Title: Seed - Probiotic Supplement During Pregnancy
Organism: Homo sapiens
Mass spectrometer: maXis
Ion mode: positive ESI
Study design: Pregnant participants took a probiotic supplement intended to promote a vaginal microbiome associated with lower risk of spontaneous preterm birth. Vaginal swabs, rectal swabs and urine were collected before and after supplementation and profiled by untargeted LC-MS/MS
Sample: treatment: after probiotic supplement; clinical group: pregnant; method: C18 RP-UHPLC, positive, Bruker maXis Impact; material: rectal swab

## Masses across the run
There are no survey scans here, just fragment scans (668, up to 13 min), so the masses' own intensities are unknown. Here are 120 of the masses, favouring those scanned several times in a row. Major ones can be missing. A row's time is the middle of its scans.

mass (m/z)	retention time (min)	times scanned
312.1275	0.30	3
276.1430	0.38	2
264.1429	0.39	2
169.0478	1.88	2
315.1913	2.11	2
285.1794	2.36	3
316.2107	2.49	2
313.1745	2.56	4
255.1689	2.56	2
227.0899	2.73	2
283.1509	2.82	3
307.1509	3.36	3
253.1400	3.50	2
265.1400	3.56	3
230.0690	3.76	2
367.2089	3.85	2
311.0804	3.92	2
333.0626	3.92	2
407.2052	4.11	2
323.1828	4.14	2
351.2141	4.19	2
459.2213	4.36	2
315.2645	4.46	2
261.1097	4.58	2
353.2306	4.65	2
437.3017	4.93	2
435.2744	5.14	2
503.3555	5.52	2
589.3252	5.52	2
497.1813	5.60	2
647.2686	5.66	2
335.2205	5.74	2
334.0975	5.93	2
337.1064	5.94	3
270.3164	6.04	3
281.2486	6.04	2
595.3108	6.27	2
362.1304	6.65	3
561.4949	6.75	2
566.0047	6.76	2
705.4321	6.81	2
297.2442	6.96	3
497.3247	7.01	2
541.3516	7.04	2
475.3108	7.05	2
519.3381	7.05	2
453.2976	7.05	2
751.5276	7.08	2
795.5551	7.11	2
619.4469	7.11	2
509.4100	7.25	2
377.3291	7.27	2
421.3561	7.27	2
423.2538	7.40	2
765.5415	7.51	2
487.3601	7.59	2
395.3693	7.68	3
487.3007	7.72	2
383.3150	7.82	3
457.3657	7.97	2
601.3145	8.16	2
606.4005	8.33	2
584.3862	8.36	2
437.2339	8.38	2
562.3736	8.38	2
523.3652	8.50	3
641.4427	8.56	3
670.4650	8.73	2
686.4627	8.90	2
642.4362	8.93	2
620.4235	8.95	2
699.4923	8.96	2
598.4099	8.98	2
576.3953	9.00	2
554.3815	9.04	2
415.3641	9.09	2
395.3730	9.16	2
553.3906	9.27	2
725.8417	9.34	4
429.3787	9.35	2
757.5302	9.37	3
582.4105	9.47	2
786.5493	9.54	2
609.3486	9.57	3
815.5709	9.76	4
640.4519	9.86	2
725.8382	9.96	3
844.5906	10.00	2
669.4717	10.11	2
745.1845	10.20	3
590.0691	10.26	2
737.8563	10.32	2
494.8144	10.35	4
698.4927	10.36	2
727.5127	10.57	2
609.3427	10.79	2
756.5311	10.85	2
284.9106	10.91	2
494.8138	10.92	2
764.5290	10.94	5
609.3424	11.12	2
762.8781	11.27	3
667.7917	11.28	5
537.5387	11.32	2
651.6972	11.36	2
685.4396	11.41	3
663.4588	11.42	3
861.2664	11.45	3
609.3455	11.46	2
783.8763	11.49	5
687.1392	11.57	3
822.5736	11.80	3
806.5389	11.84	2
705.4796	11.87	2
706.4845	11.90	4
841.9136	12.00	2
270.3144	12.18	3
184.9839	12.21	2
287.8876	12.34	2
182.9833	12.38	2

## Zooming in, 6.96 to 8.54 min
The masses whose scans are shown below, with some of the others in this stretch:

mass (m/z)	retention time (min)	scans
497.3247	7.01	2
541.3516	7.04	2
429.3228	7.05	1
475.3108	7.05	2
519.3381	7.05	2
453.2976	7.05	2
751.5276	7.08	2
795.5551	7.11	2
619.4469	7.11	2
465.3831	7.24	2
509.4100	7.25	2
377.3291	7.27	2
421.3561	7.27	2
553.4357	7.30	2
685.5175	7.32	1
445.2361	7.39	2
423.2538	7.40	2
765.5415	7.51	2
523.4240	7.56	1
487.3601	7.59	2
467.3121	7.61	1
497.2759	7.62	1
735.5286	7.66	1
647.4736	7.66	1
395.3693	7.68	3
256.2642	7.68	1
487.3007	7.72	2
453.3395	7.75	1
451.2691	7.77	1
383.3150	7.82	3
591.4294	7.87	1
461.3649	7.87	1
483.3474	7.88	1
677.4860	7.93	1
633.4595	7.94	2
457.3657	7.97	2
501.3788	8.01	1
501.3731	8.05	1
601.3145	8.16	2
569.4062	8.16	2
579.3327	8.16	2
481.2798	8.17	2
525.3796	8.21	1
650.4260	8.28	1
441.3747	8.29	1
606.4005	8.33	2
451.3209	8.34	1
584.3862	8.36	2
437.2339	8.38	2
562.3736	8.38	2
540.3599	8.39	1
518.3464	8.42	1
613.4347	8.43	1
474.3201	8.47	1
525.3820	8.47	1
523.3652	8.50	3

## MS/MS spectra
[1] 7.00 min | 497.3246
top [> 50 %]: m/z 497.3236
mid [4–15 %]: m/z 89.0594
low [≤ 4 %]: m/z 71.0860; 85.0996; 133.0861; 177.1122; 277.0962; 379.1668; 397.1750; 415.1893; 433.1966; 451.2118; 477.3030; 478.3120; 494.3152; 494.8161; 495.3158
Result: By mass alone: 89.0594 C4H9O2+, 85.0996 C6H13+, 71.0860 C5H11+.

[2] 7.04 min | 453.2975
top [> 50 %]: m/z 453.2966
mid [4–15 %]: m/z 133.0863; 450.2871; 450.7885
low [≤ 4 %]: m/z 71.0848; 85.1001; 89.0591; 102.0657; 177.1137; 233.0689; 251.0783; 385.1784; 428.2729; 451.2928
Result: By mass alone: 89.0591 C4H9O2+, 85.1001 C6H13+, 71.0848 C5H11+.

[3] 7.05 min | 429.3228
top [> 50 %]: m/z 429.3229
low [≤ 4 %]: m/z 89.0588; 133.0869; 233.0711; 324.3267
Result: The ion is C24H45O6+. This scan alone may not settle the call.

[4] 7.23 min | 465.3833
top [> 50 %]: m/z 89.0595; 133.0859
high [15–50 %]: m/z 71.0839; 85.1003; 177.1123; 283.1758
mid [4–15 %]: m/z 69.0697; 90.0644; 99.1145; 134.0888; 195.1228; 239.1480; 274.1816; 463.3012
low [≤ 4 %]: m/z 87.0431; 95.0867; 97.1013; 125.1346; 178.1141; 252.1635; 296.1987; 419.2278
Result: Tentatively CCCCCCCCCCCCCOCCOCCOCCOCCOCCOCCO or a related isomer (C25H52O7, [M+H]+). Likely class: Organooxygen compounds.
Peak assignments:
69.0697 C5H9+
71.0839 C5H11+
85.1003 C6H13+
99.1145 C7H15+
195.1228 C8H19O5+
239.1480 C10H23O6+
283.1758 C12H27O7+
Structure candidates for C25H52O7 [M+H]+, most likely first:
CCCCCCCCCCCCCOCCOCCOCCOCCOCCOCCO: 0.42
CC(C)CCCCCCCCCCOCCOCCOCCOCCOCCOCCO: 0.05
other: 0.53

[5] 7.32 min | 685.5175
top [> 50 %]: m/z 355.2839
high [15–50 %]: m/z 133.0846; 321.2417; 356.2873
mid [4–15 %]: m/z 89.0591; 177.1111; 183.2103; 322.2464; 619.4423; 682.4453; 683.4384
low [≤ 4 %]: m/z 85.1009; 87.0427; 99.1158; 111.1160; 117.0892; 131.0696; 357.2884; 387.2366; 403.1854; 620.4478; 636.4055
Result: Tentative composition C35H73O12+. This scan alone may not settle the call.
Peak assignments:
89.0591 C4H9O2+
133.0846 C6H13O3+
177.1111 C8H17O4+
183.2103 C13H27+
321.2417 C20H33O3+
355.2839 C21H39O4+
619.4423 C33H63O10+
Structure candidates for C35H72O12 [M+H]+, most likely first:
CCCCCCCCCCCCCOCCOCCOCCOCCOCCOCCOCCOCCOCCOCCOCCO: 0.27
CC(C)CCCCCCCCCCOCCOCCOCCOCCOCCOCCOCCOCCOCCOCCOCCO: 0.03
other: 0.70

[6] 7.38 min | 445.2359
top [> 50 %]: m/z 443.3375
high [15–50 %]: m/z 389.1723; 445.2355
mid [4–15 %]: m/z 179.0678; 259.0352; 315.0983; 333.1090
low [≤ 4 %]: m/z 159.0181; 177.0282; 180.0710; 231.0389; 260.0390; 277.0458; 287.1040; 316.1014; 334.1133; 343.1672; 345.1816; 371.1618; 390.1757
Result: Tentative composition C20H39NaO7P+. This scan alone may not settle the call.

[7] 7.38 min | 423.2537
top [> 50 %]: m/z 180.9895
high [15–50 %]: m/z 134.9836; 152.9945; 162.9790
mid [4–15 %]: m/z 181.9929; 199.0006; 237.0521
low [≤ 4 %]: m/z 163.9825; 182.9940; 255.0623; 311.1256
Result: [M+H]+ of C20H39O7P; best candidate, uncertain: dibutyl 2-dibutoxyphosphorylbutanedioate, CCCCOC(=O)CC(C(=O)OCCCC)P(=O)(OCCCC)OCCCC.
Peak assignments:
134.9836 C3H4O4P+
152.9945 C3H6O5P+
162.9790 C4H4O5P+
180.9895 C4H6O6P+
237.0521 C8H14O6P+
Structure candidates for C20H39O7P [M+H]+, most likely first:
dibutyl 2-dibutoxyphosphorylbutanedioate, CCCCOC(=O)CC(C(=O)OCCCC)P(=O)(OCCCC)OCCCC: 0.64
other: 0.36

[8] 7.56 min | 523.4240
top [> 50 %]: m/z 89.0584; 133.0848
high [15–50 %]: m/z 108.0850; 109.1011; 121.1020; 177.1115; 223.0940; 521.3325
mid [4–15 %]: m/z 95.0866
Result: Ion C28H59O8+, likely [M+H]+ of C28H58O8; structure open. This scan alone may not settle the call.
Peak assignments:
95.0866 C7H11+
109.1011 C8H13+
121.1020 C9H13+
Structure candidates for C28H58O8 [M+H]+, most likely first:
CCCCCCCCCCCCCCOCCOCCOCCOCCOCCOCCOCCO: 0.36
other: 0.64

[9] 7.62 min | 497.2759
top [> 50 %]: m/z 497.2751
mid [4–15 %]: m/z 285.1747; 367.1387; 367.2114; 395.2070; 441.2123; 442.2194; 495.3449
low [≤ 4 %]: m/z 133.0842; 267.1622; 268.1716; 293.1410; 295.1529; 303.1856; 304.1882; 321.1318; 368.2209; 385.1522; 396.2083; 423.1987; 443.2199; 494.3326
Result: Ion C28H43NaO4P+, likely [M+Na]+ of C28H43O4P; structure open. This ion alone may not settle the call.
Peak assignments:
367.1387 C20H25NaO3P+
385.1522 C20H27NaO4P+
423.1987 C24H33NaO3P+ (loss of C4H10O)
441.2123 C24H35NaO4P+ (loss of C4H8)
497.2751 C28H43NaO4P+ (precursor)

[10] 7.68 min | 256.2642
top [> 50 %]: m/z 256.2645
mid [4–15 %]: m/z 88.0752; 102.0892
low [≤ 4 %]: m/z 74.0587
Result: Tentatively Palmitamide, CCCCCCCCCCCCCCCC(N)=O or a related isomer (C16H33NO, [M+H]+).
Peak assignments:
74.0587 C3H8NO+
88.0752 C4H10NO+
102.0892 C5H12NO+
256.2645 C16H34NO+ (precursor)
Structure candidates for C16H33NO [M+H]+, most likely first:
Palmitamide, CCCCCCCCCCCCCCCC(N)=O: 0.36
N-tetradecylacetamide, CCCCCCCCCCCCCCNC(C)=O: 0.12
N-(12-methyltridecyl)acetamide, CC(=O)NCCCCCCCCCCCC(C)C: 0.05
N-dodecylbutanamide, CCCCCCCCCCCCNC(=O)CCC: 0.04
N-methylpentadecanamide, CCCCCCCCCCCCCCC(=O)NC: 0.04
other: 0.39

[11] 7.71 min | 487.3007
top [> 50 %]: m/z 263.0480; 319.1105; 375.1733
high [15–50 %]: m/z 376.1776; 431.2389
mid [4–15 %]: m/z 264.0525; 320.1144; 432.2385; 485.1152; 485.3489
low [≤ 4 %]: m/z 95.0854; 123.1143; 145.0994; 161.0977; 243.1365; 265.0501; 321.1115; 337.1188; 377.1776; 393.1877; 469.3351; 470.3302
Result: [M+H]+ of C29H43O4P; best candidate, uncertain: CC(C)(C)c1cc2c(c(C(C)(C)C)c1)OP(=O)(O)Oc1c(cc(C(C)(C)C)cc1C(C)(C)C)C2.
Peak assignments:
319.1105 C17H20O4P+
375.1733 C21H28O4P+
Structure candidates for C29H43O4P [M+H]+, most likely first:
CC(C)(C)c1cc2c(c(C(C)(C)C)c1)OP(=O)(O)Oc1c(cc(C(C)(C)C)cc1C(C)(C)C)C2: 0.58
other: 0.42

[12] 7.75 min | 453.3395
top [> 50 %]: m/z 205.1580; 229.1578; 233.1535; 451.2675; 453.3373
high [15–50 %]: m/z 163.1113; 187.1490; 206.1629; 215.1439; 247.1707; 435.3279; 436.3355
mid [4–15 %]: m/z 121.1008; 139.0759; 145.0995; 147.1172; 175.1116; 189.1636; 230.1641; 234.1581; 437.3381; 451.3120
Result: Tentative composition C30H45O3+. This scan alone may not settle the call.
Peak assignments:
121.1008 C9H13+
139.0759 C8H11O2+
145.0995 C11H13+
147.1172 C11H15+
163.1113 C11H15O+
175.1116 C12H15O+
187.1490 C14H19+
189.1636 C14H21+
205.1580 C14H21O+
215.1439 C15H19O+
229.1578 C16H21O+
233.1535 C15H21O2+
247.1707 C16H23O2+
435.3279 C30H43O2+ (loss of H2O)
453.3373 C30H45O3+ (precursor)

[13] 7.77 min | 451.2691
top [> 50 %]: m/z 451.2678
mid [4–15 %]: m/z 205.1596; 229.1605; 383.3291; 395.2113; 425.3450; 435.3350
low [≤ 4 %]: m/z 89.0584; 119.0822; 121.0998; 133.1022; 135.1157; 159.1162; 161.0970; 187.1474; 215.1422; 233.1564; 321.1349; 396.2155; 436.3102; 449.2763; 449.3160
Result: Tentative composition C25H39O7+.

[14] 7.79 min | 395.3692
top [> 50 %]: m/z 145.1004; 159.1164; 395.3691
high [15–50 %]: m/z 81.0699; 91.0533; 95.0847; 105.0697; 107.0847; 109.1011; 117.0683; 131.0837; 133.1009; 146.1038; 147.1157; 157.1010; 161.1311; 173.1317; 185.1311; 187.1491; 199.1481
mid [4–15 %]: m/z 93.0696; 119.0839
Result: Tentative composition C29H47+.
Peak assignments:
81.0699 C6H9+
91.0533 C7H7+
93.0696 C7H9+
95.0847 C7H11+
105.0697 C8H9+
107.0847 C8H11+
109.1011 C8H13+
117.0683 C9H9+
119.0839 C9H11+
131.0837 C10H11+
133.1009 C10H13+
145.1004 C11H13+
147.1157 C11H15+
157.1010 C12H13+
159.1164 C12H15+
161.1311 C12H17+
173.1317 C13H17+
185.1311 C14H17+
187.1491 C14H19+
199.1481 C15H19+
395.3691 C29H47+ (precursor)
Structure candidates, most likely first:
Ikshusterol, CCC(CCC(C)C1CCC2C3C(O)C=C4CC(O)CCC4(C)C3CCC12C)C(C)C as [M+H-2H2O]+: 0.19
Stigmast-4-ene-3,6-diol, CCC(CCC(C)C1CCC2C3CC(O)C4=CC(O)CCC4(C)C3CCC12C)C(C)C as [M+H-2H2O]+: 0.04
CCC(CCC(C)C1CCC2C3C=CC4=CC=CCC4(C)C3CCC12C)C(C)C as [M+H]+: 0.04
other: 0.73

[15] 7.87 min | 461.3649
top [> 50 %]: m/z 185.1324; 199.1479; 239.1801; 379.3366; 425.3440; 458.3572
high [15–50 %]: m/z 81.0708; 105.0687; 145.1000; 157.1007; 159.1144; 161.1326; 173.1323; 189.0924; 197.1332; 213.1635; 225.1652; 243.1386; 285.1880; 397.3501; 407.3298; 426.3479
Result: Ion C29H49O4+, likely [M+H]+ of C29H48O4; structure open.
Peak assignments:
81.0708 C6H9+
105.0687 C8H9+
145.1000 C11H13+
157.1007 C12H13+
159.1144 C12H15+
161.1326 C12H17+
173.1323 C13H17+
185.1324 C14H17+
197.1332 C15H17+
199.1479 C15H19+
213.1635 C16H21+
239.1801 C18H23+
243.1386 C16H19O2+
379.3366 C28H43+
407.3298 C29H43O+ (loss of 3 H2O)
425.3440 C29H45O2+ (loss of 2 H2O)

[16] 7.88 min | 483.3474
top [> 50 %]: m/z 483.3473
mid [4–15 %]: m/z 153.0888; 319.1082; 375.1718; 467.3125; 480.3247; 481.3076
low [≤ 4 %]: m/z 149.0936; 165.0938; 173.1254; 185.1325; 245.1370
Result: Elutes with scan 15, and the two masses fit one molecule, C29H48O4, as [M+H]+ there and [M+Na]+ here. The ion is then C29H48NaO4+.

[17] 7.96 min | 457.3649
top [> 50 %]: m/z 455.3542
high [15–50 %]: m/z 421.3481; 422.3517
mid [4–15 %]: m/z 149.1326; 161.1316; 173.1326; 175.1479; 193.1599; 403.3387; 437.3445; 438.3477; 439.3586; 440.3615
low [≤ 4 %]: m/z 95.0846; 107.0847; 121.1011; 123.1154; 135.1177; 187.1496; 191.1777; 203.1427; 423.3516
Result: Tentative composition C30H49O3+. This scan alone may not settle the call.

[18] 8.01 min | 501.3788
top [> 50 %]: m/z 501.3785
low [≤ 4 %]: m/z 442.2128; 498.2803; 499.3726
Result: Tentative composition C28H53O7+. This ion alone may not settle the call.

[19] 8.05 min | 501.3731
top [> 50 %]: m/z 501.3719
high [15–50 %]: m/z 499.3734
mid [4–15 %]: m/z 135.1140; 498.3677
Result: Tentative composition C28H53O7+. This ion alone may not settle the call.

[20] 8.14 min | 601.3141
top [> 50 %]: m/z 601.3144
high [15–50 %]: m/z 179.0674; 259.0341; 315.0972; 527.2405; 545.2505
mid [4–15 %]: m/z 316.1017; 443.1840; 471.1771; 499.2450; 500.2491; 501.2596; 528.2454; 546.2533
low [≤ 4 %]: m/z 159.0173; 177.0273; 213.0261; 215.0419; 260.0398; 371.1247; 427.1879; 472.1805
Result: Ion C28H51NaO10P+, likely [M+Na]+ of C28H51O10P; structure open. This scan alone may not settle the call.
Peak assignments:
159.0173 C4H9NaO3P+
177.0273 C4H11NaO4P+
213.0261 C7H11NaO4P+
215.0419 C7H13NaO4P+
471.1771 C20H33NaO9P+
527.2405 C24H41NaO9P+ (loss of C4H10O)
545.2505 C24H43NaO10P+ (loss of C4H8)
601.3144 C28H51NaO10P+ (precursor)

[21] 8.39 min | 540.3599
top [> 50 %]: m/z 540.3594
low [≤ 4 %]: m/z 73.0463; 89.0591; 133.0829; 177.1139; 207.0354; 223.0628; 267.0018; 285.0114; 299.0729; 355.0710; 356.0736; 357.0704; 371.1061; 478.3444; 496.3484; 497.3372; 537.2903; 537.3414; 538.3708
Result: Reads as siloxane background ion. This scan alone may not settle the call.

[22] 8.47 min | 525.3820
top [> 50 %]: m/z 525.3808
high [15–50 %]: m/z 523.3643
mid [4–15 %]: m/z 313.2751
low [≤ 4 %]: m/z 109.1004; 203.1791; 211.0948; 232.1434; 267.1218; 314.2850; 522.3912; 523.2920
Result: Formula candidates: C30H53O7+, score 0.32.

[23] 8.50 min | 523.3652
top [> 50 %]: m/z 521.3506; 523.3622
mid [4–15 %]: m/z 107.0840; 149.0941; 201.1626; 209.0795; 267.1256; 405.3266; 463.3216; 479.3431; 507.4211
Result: The ion is C28H52NaO7+. This scan alone may not settle the call.

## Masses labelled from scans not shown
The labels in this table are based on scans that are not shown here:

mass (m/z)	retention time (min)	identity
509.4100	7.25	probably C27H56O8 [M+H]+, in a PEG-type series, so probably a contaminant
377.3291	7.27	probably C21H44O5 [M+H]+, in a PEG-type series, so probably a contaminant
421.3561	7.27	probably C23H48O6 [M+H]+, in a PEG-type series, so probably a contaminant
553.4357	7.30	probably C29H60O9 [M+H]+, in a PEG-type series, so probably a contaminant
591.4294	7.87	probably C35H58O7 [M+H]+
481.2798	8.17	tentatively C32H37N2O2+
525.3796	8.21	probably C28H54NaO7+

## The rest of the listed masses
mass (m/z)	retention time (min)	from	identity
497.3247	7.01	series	probably an ethoxylated polymer, one of a series 44.026 Da apart in neutral mass
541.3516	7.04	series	probably an ethoxylated polymer, one of a series 44.026 Da apart in neutral mass
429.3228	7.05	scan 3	probably C24H45O6+
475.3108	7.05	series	probably an ethoxylated polymer, one of a series 44.026 Da apart in neutral mass
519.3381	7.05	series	probably an ethoxylated polymer, one of a series 44.026 Da apart in neutral mass
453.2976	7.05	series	probably an ethoxylated polymer, one of a series 44.026 Da apart in neutral mass
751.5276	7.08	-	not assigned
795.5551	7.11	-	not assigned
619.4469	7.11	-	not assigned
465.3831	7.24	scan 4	tentatively CCCCCCCCCCCCCOCCOCCOCCOCCOCCOCCO or an isomer, C25H52O7 [M+H]+, usually a lab contaminant
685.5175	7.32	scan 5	tentatively C35H73O12+
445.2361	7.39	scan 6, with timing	probably [M+Na]+ of the molecule that gives 423.2538 (tentatively dibutyl 2-dibutoxyphosphorylbutanedioate), usually a lab contaminant
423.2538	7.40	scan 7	tentatively dibutyl 2-dibutoxyphosphorylbutanedioate, C20H39O7P [M+H]+, usually a lab contaminant
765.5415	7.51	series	probably an ethoxylated polymer, one of a series 44.026 Da apart in neutral mass
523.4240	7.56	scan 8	probably C28H58O8 [M+H]+
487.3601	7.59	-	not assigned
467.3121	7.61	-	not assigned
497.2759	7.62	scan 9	probably C28H43O4P [M+Na]+
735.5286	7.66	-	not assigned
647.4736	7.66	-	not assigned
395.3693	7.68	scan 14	tentatively C29H47+
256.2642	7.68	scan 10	tentatively Palmitamide or an isomer, C16H33NO [M+H]+, usually a lab contaminant
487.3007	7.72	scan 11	tentatively CC(C)(C)c1cc2c(c(C(C)(C)C)c1)OP(=O)(O)Oc1c(cc(C(C)(C)C)cc1C(C)(C)C)C2, C29H43O4P [M+H]+, usually a lab contaminant
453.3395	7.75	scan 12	tentatively C30H45O3+
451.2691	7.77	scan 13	tentatively C25H39O7+
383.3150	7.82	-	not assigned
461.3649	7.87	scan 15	probably C29H48O4 [M+H]+
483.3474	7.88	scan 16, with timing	probably [M+Na]+ of the molecule that gives 461.3649 (C29H48O4)
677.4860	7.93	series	probably an ethoxylated polymer, one of a series 44.026 Da apart in neutral mass
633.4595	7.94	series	probably an ethoxylated polymer, one of a series 44.026 Da apart in neutral mass
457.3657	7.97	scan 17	tentatively C30H49O3+
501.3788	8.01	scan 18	tentatively C28H53O7+, in a PEG-type series, so probably a contaminant
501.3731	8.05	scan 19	tentatively C28H53O7+
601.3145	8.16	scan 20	probably C28H51O10P [M+Na]+
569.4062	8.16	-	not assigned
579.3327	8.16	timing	probably [M+H]+ of the molecule that gives 601.3145 (C28H51O10P)
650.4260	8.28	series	probably an ethoxylated polymer, one of a series 44.026 Da apart in neutral mass
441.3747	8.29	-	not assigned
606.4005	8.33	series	probably an ethoxylated polymer, one of a series 44.026 Da apart in neutral mass
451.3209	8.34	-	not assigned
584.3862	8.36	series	probably an ethoxylated polymer, one of a series 44.026 Da apart in neutral mass
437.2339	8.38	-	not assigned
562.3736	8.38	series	probably an ethoxylated polymer, one of a series 44.026 Da apart in neutral mass
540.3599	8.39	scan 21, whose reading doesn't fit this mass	probably an ethoxylated polymer, one of a series 44.026 Da apart in neutral mass
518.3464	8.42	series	probably an ethoxylated polymer, one of a series 44.026 Da apart in neutral mass
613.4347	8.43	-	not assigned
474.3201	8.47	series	probably an ethoxylated polymer, one of a series 44.026 Da apart in neutral mass
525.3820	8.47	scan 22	not assigned
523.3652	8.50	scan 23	probably C28H52NaO7+

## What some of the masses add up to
- At 7.40 min, 2 masses probably come from one molecule, tentatively dibutyl 2-dibutoxyphosphorylbutanedioate (C20H39O7P), usually a lab contaminant: 423.2538 [M+H]+ and 445.2361 [M+Na]+.
- At 7.87 min, 2 masses probably come from one molecule, C29H48O4: 461.3649 [M+H]+ and 483.3474 [M+Na]+.
- At 8.16 min, 2 masses probably come from one molecule, C28H51O10P: 601.3145 [M+Na]+ and 579.3327 [M+H]+.